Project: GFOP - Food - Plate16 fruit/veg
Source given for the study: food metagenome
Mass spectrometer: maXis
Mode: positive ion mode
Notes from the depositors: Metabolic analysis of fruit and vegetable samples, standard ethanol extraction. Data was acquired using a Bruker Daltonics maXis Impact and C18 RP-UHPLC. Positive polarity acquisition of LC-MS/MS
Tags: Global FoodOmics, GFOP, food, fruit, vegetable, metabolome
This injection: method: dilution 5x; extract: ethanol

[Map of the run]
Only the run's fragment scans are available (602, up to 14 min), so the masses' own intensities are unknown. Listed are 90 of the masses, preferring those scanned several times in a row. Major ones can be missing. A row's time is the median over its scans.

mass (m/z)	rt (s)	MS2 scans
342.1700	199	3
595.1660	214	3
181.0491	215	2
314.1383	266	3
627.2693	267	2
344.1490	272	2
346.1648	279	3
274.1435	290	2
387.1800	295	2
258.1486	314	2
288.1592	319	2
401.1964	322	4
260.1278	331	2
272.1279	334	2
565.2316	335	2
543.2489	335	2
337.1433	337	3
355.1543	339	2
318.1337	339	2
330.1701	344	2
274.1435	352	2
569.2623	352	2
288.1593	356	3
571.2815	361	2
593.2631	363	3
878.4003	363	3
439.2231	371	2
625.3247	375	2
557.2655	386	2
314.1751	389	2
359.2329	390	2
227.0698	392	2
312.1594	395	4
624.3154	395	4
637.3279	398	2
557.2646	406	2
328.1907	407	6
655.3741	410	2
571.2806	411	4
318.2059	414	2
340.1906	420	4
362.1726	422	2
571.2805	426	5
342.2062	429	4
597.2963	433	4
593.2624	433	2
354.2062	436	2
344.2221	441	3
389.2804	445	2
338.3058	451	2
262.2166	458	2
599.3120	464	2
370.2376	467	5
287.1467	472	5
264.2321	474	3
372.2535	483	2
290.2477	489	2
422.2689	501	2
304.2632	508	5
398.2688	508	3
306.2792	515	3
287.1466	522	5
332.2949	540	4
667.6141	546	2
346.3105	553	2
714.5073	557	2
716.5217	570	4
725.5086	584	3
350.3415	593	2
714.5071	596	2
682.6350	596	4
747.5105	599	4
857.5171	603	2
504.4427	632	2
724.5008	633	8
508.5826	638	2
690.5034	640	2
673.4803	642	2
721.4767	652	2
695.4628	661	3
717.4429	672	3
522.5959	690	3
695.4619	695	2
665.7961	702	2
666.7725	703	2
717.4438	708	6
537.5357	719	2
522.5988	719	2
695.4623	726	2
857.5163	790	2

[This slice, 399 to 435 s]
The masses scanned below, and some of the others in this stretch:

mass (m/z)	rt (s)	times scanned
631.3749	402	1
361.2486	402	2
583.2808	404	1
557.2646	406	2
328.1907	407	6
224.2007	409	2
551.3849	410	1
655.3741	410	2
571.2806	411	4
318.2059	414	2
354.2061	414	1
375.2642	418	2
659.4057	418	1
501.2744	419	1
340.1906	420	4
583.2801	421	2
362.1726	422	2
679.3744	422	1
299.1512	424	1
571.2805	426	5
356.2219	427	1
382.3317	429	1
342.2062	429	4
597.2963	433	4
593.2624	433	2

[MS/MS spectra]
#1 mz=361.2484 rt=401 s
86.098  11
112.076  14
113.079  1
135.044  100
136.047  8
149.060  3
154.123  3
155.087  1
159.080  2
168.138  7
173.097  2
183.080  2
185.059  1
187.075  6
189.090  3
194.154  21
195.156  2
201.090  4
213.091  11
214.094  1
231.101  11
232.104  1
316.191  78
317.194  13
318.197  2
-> Ion C21H33N2O3+, likely [M+H]+ of C21H32N2O3; structure open. Likely class: Benzodioxoles.
Peaks:
- m/z 112.076 C6H10NO+
- m/z 135.044 C8H7O2+
- m/z 168.138 C10H18NO+ (loss of C11H15NO2)
- m/z 187.075 C12H11O2+ (loss of C9H22N2O)
- m/z 194.154 C12H20NO+ (loss of C9H13NO2)
- m/z 231.101 C14H15O3+ (loss of C7H18N2)
- m/z 316.191 C19H26NO3+ (loss of C2H7N)

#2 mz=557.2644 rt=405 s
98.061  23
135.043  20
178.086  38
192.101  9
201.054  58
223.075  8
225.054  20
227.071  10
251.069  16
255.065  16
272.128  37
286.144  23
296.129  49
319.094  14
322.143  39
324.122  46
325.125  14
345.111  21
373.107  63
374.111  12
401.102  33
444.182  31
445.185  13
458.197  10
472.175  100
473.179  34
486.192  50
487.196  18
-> Ion C33H37N2O6+, likely [M+H]+ of C33H36N2O6; structure open. Likely class: Benzodioxoles.
Peaks:
- m/z 98.061 C5H8NO+
- m/z 135.043 C8H7O2+
- m/z 178.086 C10H12NO2+
- m/z 192.101 C11H14NO2+
- m/z 201.054 C12H9O3+
- m/z 223.075 C15H11O2+
- m/z 225.054 C14H9O3+
- m/z 227.071 C14H11O3+
- m/z 251.069 C16H11O3+
- m/z 255.065 C15H11O4+
- m/z 272.128 C16H18NO3+
- m/z 286.144 C17H20NO3+
- m/z 296.129 C18H18NO3+
- m/z 322.143 C20H20NO3+
- m/z 324.122 C19H18NO4+
- m/z 345.111 C22H17O4+
- m/z 373.107 C23H17O5+ (loss of C10H20N2O)
- m/z 401.102 C24H17O6+ (loss of C9H20N2)
- m/z 458.197 C28H28NO5+ (loss of C5H9NO)
- m/z 472.175 C28H26NO6+ (loss of C5H11N)
- m/z 486.192 C29H28NO6+ (loss of C4H9N)

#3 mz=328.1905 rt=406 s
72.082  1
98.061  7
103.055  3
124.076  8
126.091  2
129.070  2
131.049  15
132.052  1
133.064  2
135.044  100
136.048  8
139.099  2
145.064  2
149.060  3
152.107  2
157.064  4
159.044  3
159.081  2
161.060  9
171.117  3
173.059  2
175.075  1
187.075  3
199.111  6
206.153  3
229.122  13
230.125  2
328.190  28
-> Composition C20H26NO3+; not identified further. Likely class: Benzodioxoles.
Peaks:
- m/z 98.061 C5H8NO+
- m/z 124.076 C7H10NO+
- m/z 131.049 C9H7O+ (loss of C11H19NO2)
- m/z 135.044 C8H7O2+ (loss of C12H19NO)
- m/z 157.064 C11H9O+ (loss of C9H17NO2)
- m/z 161.060 C10H9O2+ (loss of C10H17NO)
- m/z 199.111 C14H15O+ (loss of C6H11NO2)
- m/z 229.122 C15H17O2+ (loss of C5H9NO)
- m/z 328.190 C20H26NO3+ precursor

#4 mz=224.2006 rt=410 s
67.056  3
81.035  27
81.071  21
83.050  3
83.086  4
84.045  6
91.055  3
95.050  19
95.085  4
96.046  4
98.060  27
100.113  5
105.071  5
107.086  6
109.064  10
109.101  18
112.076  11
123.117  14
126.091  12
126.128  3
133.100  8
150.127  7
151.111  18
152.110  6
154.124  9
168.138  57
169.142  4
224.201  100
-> Composition C14H26NO+; not identified further. Likely class: Fatty Acyls.
Peaks:
- m/z 81.071 C6H9+ (loss of C8H17NO)
- m/z 83.050 C5H7O+ (loss of C9H19N)
- m/z 83.086 C6H11+ (loss of C8H15NO)
- m/z 84.045 C4H6NO+ (loss of C10H20)
- m/z 91.055 C7H7+
- m/z 95.050 C6H7O+ (loss of C8H19N)
- m/z 95.085 C7H11+ (loss of C7H15NO)
- m/z 98.060 C5H8NO+ (loss of C9H18)
- m/z 107.086 C8H11+ (loss of C6H15NO)
- m/z 109.064 C7H9O+ (loss of C7H17N)
- m/z 109.101 C8H13+ (loss of C6H13NO)
- m/z 112.076 C6H10NO+ (loss of C8H16)
- m/z 123.117 C9H15+ (loss of C5H11NO)
- m/z 126.091 C7H12NO+ (loss of C7H14)
- m/z 126.128 C8H16N+ (loss of C6H10O)
- m/z 150.127 C10H16N+ (loss of C4H10O)
- m/z 151.111 C10H15O+ (loss of C4H11N)
- m/z 168.138 C10H18NO+ (loss of C4H8)
- m/z 224.201 C14H26NO+ precursor

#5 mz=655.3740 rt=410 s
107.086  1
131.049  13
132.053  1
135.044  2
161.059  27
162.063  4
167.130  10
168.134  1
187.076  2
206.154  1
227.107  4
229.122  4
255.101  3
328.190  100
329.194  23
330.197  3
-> Composition C40H51N2O6+; not identified further. Likely class: Benzodioxoles.
Peaks:
- m/z 131.049 C9H7O+
- m/z 161.059 C10H9O2+
- m/z 229.122 C15H17O2+
- m/z 328.190 C20H26NO3+

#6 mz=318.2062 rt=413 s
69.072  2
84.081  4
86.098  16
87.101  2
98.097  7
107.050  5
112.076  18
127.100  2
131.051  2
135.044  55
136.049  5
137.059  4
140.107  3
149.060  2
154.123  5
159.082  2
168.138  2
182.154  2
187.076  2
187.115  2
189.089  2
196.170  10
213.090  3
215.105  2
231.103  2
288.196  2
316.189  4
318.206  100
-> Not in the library, but it fragments like Piperolein B (O=C(CCCCCCC=Cc1ccc2c(c1)OCO2)N1CCCCC1) offset by -26.0157 = -C2H2. That gives C19H27NO3 ([M+H]+). The scaffold is a hypothesis.
Peaks:
- m/z 84.081 C5H10N+
- m/z 98.097 C6H12N+
- m/z 107.050 C7H7O+
- m/z 112.076 C6H10NO+
- m/z 135.044 C8H7O2+ (loss of C11H21NO)
- m/z 137.059 C8H9O2+ (loss of C11H19NO)
- m/z 140.107 C8H14NO+ (loss of C11H14O2)
- m/z 149.060 C9H9O2+ (loss of C10H19NO)
- m/z 154.123 C9H16NO+ (loss of C10H12O2)
- m/z 168.138 C10H18NO+ (loss of C9H10O2)
- m/z 196.170 C12H22NO+ (loss of C7H6O2)
- m/z 288.196 C18H26NO2+ (loss of CH2O)
- m/z 318.206 C19H28NO3+ precursor

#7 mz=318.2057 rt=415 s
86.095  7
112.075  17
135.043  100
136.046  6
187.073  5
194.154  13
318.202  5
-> Composition C19H28NO3+; not identified further. Likely class: Benzodioxoles.
Peaks:
- m/z 112.075 C6H10NO+
- m/z 135.043 C8H7O2+ (loss of C11H21NO)
- m/z 194.154 C12H20NO+ (loss of C7H8O2)

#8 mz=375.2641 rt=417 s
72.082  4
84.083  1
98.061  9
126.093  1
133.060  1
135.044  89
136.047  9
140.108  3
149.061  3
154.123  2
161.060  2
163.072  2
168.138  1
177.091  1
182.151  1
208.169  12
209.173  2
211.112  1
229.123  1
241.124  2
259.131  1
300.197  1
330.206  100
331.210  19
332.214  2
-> Ion C22H35N2O3+, likely [M+H]+ of C22H34N2O3; structure open. Likely class: Benzodioxoles.
Peaks:
- m/z 98.061 C5H8NO+
- m/z 135.044 C8H7O2+
- m/z 208.169 C13H22NO+ (loss of C9H13NO2)
- m/z 330.206 C20H28NO3+ (loss of C2H7N)

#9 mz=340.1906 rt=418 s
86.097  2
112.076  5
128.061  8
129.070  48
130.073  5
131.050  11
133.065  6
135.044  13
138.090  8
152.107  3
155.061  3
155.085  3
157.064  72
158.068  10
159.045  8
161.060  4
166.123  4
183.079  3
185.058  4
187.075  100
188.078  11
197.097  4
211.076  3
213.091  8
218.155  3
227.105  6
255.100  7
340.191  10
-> Composition C21H26NO3+; not identified further.
Peaks:
- m/z 112.076 C6H10NO+
- m/z 129.070 C10H9+
- m/z 131.050 C9H7O+
- m/z 133.065 C9H9O+
- m/z 135.044 C8H7O2+
- m/z 138.090 C8H12NO+
- m/z 157.064 C11H9O+ (loss of C10H17NO2)
- m/z 159.045 C10H7O2+ (loss of C11H19NO)
- m/z 166.123 C10H16NO+ (loss of C11H10O2)
- m/z 187.075 C12H11O2+ (loss of C9H15NO)
- m/z 213.091 C14H13O2+ (loss of C7H13NO)
- m/z 255.100 C16H15O3+ (loss of C5H11N)
- m/z 340.191 C21H26NO3+ precursor

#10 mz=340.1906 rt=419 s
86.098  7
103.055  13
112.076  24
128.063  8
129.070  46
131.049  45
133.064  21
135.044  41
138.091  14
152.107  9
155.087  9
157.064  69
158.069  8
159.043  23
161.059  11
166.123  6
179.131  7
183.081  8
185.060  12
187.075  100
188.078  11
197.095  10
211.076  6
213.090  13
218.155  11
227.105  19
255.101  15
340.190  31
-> Composition C21H26NO3+; not identified further.
Peaks:
- m/z 103.055 C8H7+
- m/z 112.076 C6H10NO+
- m/z 129.070 C10H9+
- m/z 131.049 C9H7O+
- m/z 133.064 C9H9O+
- m/z 135.044 C8H7O2+
- m/z 138.091 C8H12NO+
- m/z 152.107 C9H14NO+ (loss of C12H12O2)
- m/z 157.064 C11H9O+ (loss of C10H17NO2)
- m/z 161.059 C10H9O2+ (loss of C11H17NO)
- m/z 166.123 C10H16NO+ (loss of C11H10O2)
- m/z 183.081 C13H11O+ (loss of C8H15NO2)
- m/z 185.060 C12H9O2+ (loss of C9H17NO)
- m/z 187.075 C12H11O2+ (loss of C9H15NO)
- m/z 197.095 C14H13O+ (loss of C7H13NO2)
- m/z 211.076 C14H11O2+ (loss of C7H15NO)
- m/z 218.155 C14H20NO+ (loss of C7H6O2)
- m/z 227.105 C15H15O2+ (loss of C6H11NO)
- m/z 255.101 C16H15O3+ (loss of C5H11N)
- m/z 340.190 C21H26NO3+ precursor

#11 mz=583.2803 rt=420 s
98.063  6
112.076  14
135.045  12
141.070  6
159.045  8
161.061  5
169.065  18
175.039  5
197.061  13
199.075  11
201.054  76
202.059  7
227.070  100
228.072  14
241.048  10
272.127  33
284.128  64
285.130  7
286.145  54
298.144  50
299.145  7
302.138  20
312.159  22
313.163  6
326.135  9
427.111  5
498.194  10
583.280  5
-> Ion C35H39N2O6+, likely [M+H]+ of C35H38N2O6; structure open. Likely class: Benzodioxoles.
Peaks:
- m/z 112.076 C6H10NO+
- m/z 141.070 C11H9+
- m/z 159.045 C10H7O2+
- m/z 169.065 C12H9O+
- m/z 175.039 C10H7O3+
- m/z 199.075 C13H11O2+
- m/z 201.054 C12H9O3+
- m/z 227.070 C14H11O3+
- m/z 272.127 C13H20O6+•
- m/z 284.128 C17H18NO3+
- m/z 286.145 C17H20NO3+
- m/z 298.144 C18H20NO3+
- m/z 302.138 C17H20NO4+
- m/z 312.159 C19H22NO3+
- m/z 583.280 C35H39N2O6+ precursor

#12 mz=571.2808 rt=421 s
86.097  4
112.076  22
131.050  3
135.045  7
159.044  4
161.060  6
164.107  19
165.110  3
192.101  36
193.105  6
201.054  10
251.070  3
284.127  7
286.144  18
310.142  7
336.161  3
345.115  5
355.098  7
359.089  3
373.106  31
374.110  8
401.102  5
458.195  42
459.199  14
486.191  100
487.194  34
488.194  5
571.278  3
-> Ion C34H39N2O6+, likely [M+H]+ of C34H38N2O6; structure open. Likely class: Benzodioxoles.
Candidates for C34H38N2O6 [M+H]+, with the chance of each:
- O=C(C1C=CC(c2ccc3c(c2)OCO3)C(C=Cc2ccc3c(c2)OCO3)C1C(=O)N1CCCCC1)N1CCCCC1 0.14
- O=C(C1C=CC(c2ccc3c(c2)OCO3)C(C(=O)N2CCCCC2)C1C=Cc1ccc2c(c1)OCO2)N1CCCCC1 0.09
- O=C(C=CC1C(c2ccc3c(c2)OCO3)C=CC(C(=O)N2CCCCC2)C1c1ccc2c(c1)OCO2)N1CCCCC1 0.07
- O=C(C=CC1C(C(=O)N2CCCCC2)C(C=Cc2ccc3c(c2)OCO3)C1c1ccc2c(c1)OCO2)N1CCCCC1 0.07
- other 0.63
Peaks:
- m/z 86.097 C5H12N+
- m/z 112.076 C6H10NO+
- m/z 161.060 C10H9O2+
- m/z 164.107 C10H14NO+
- m/z 192.101 C11H14NO2+
- m/z 201.054 C12H9O3+
- m/z 284.127 C17H18NO3+
- m/z 286.144 C17H20NO3+
- m/z 310.142 C19H20NO3+
- m/z 355.098 C23H15O4+
- m/z 373.106 C23H17O5+ (loss of C11H22N2O)
- m/z 401.102 C24H17O6+ (loss of C10H22N2)
- m/z 458.195 C28H28NO5+ (loss of C6H11NO)
- m/z 486.191 C29H28NO6+ (loss of C5H11N)
- m/z 571.278 C34H39N2O6+ precursor

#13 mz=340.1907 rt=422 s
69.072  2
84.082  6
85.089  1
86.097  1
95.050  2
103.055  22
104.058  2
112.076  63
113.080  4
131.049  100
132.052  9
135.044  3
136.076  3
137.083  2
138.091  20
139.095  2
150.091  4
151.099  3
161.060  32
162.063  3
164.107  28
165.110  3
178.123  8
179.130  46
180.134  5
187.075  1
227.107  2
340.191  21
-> Composition C21H26NO3+; not identified further. Likely class: Benzodioxoles.
Peaks:
- m/z 103.055 C8H7+
- m/z 112.076 C6H10NO+
- m/z 131.049 C9H7O+
- m/z 138.091 C8H12NO+
- m/z 150.091 C9H12NO+ (loss of C12H14O2)
- m/z 161.060 C10H9O2+ (loss of C11H17NO)
- m/z 164.107 C10H14NO+ (loss of C11H12O2)
- m/z 178.123 C11H16NO+ (loss of C10H10O2)
- m/z 179.130 C11H17NO+•
- m/z 340.191 C21H26NO3+ precursor

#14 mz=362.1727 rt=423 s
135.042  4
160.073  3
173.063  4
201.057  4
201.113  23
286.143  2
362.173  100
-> [M+Na]+ of C21H25NO3; best candidate, uncertain: Dehydropipernonaline, O=C(C=CC=CCCC=Cc1ccc2c(c1)OCO2)N1CCCCC1. Likely class: Benzodioxoles. This ion alone may not settle the call.
Peaks:
- m/z 135.042 C6H8NaO2+
- m/z 160.073 C8H11NNaO+
- m/z 201.113 C11H16NNaO+•
- m/z 286.143 C17H20NO3+ (loss of C4H5Na)
- m/z 362.173 C21H25NNaO3+ precursor

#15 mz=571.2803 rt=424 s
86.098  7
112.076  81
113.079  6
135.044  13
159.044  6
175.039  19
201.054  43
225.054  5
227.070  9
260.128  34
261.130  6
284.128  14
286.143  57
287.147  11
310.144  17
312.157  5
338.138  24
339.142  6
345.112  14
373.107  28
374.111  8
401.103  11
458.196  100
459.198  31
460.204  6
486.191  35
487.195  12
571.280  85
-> Composition C34H39N2O6+; not identified further. Likely class: Benzodioxoles.
Peaks:
- m/z 112.076 C6H10NO+
- m/z 135.044 C8H7O2+
- m/z 159.044 C10H7O2+
- m/z 175.039 C10H7O3+
- m/z 201.054 C12H9O3+
- m/z 225.054 C14H9O3+
- m/z 227.070 C14H11O3+
- m/z 260.128 C15H18NO3+
- m/z 284.128 C17H18NO3+
- m/z 286.143 C17H20NO3+
- m/z 310.144 C19H20NO3+
- m/z 338.138 C20H20NO4+
- m/z 345.112 C22H17O4+
- m/z 373.107 C23H17O5+ (loss of C11H22N2O)
- m/z 401.103 C24H17O6+ (loss of C10H22N2)
- m/z 458.196 C28H28NO5+ (loss of C6H11NO)
- m/z 486.191 C29H28NO6+ (loss of C5H11N)
- m/z 571.280 C34H39N2O6+ precursor

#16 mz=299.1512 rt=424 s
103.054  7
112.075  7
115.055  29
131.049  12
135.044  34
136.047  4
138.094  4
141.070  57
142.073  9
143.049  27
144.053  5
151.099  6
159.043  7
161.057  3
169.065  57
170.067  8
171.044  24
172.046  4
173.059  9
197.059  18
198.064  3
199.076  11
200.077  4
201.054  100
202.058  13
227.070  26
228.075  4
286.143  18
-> By mass alone: 141.070 C11H9+, 115.055 C9H7+, 103.054 C8H7+.

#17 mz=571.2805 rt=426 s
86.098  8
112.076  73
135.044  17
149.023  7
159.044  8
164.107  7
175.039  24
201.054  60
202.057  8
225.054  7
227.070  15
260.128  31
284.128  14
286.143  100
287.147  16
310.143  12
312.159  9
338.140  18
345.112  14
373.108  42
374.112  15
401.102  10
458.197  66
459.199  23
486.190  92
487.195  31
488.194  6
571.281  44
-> Composition C34H39N2O6+; not identified further.
Peaks:
- m/z 112.076 C6H10NO+
- m/z 135.044 C8H7O2+
- m/z 149.023 C8H5O3+
- m/z 159.044 C10H7O2+
- m/z 164.107 C10H14NO+
- m/z 175.039 C10H7O3+
- m/z 201.054 C12H9O3+
- m/z 225.054 C14H9O3+
- m/z 227.070 C14H11O3+
- m/z 260.128 C15H18NO3+
- m/z 284.128 C17H18NO3+
- m/z 286.143 C17H20NO3+
- m/z 310.143 C19H20NO3+
- m/z 312.159 C19H22NO3+
- m/z 338.140 C20H20NO4+
- m/z 345.112 C22H17O4+
- m/z 373.108 C23H17O5+ (loss of C11H22N2O)
- m/z 401.102 C24H17O6+ (loss of C10H22N2)
- m/z 458.197 C28H28NO5+ (loss of C6H11NO)
- m/z 486.190 C29H28NO6+ (loss of C5H11N)
- m/z 571.281 C34H39N2O6+ precursor

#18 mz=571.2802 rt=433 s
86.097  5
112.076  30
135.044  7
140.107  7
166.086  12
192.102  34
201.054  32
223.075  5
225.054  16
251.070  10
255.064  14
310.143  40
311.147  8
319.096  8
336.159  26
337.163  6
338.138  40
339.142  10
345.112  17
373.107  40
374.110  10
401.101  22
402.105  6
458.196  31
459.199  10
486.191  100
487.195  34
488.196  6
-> [M+H]+ of C34H38N2O6; a weak lead is O=C(C1C=CC(c2ccc3c(c2)OCO3)C(C=Cc2ccc3c(c2)OCO3)C1C(=O)N1CCCCC1)N1CCCCC1 or something close to it. Likely class: Benzodioxoles.
Candidates for C34H38N2O6 [M+H]+, with the chance of each:
- O=C(C1C=CC(c2ccc3c(c2)OCO3)C(C=Cc2ccc3c(c2)OCO3)C1C(=O)N1CCCCC1)N1CCCCC1 0.29
- O=C(C1C=CC(c2ccc3c(c2)OCO3)C(C(=O)N2CCCCC2)C1C=Cc1ccc2c(c1)OCO2)N1CCCCC1 0.13
- Pipercyclobutanamide A(rel), O=C(C=CC1C(C=Cc2ccc3c(c2)OCO3)C(C(=O)N2CCCCC2)C1c1ccc2c(c1)OCO2)N1CCCCC1 0.05
- O=C(C=CC1C(c2ccc3c(c2)OCO3)C=CC(C(=O)N2CCCCC2)C1c1ccc2c(c1)OCO2)N1CCCCC1 0.05
- O=C(C1C(C=Cc2ccc3c(c2)OCO3)C(C=Cc2ccc3c(c2)OCO3)C1C(=O)N1CCCCC1)N1CCCCC1 0.03
- other 0.45
Peaks:
- m/z 112.076 C6H10NO+
- m/z 135.044 C8H7O2+
- m/z 140.107 C8H14NO+
- m/z 166.086 C9H12NO2+
- m/z 192.102 C11H14NO2+
- m/z 201.054 C12H9O3+
- m/z 223.075 C15H11O2+
- m/z 225.054 C14H9O3+
- m/z 251.070 C16H11O3+
- m/z 255.064 C15H11O4+
- m/z 310.143 C19H20NO3+
- m/z 319.096 C20H15O4+
- m/z 336.159 C21H22NO3+
- m/z 338.138 C20H20NO4+
- m/z 345.112 C22H17O4+
- m/z 373.107 C23H17O5+ (loss of C11H22N2O)
- m/z 401.101 C24H17O6+ (loss of C10H22N2)
- m/z 458.196 C28H28NO5+ (loss of C6H11NO)
- m/z 486.191 C29H28NO6+ (loss of C5H11N)

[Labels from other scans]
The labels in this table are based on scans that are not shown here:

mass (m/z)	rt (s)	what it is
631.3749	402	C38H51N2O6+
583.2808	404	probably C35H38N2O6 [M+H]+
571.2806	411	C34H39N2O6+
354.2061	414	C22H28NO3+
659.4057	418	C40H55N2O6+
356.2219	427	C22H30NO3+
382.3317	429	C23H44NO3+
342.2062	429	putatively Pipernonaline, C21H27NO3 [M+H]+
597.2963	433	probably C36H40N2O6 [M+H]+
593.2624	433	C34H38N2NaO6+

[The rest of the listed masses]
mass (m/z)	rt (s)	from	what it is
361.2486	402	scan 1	probably C21H32N2O3 [M+H]+
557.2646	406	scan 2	probably C33H36N2O6 [M+H]+
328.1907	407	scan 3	C20H26NO3+
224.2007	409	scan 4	C14H26NO+
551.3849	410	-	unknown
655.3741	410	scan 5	C40H51N2O6+
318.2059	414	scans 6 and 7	probably C19H27NO3 [M+H]+
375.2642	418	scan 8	probably C22H34N2O3 [M+H]+
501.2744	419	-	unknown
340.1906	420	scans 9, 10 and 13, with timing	probably [M+H]+ of the molecule that gives 362.1726 (tentatively Dehydropipernonaline)
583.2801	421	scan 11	probably C35H38N2O6 [M+H]+
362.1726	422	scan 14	tentatively Dehydropipernonaline, C21H25NO3 [M+Na]+
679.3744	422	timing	probably [2M+H]+ of the molecule that gives 362.1726 (tentatively Dehydropipernonaline)
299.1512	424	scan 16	unknown
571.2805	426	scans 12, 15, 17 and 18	tentatively O=C(C1C=CC(c2ccc3c(c2)OCO3)C(C=Cc2ccc3c(c2)OCO3)C1C(=O)N1CCCCC1)N1CCCCC1 or an isomer, C34H38N2O6 [M+H]+

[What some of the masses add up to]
- At 422 s, 3 masses probably come from one molecule, tentatively Dehydropipernonaline (C21H25NO3): 362.1726 [M+Na]+, 340.1906 [M+H]+ and 679.3744 [2M+H]+.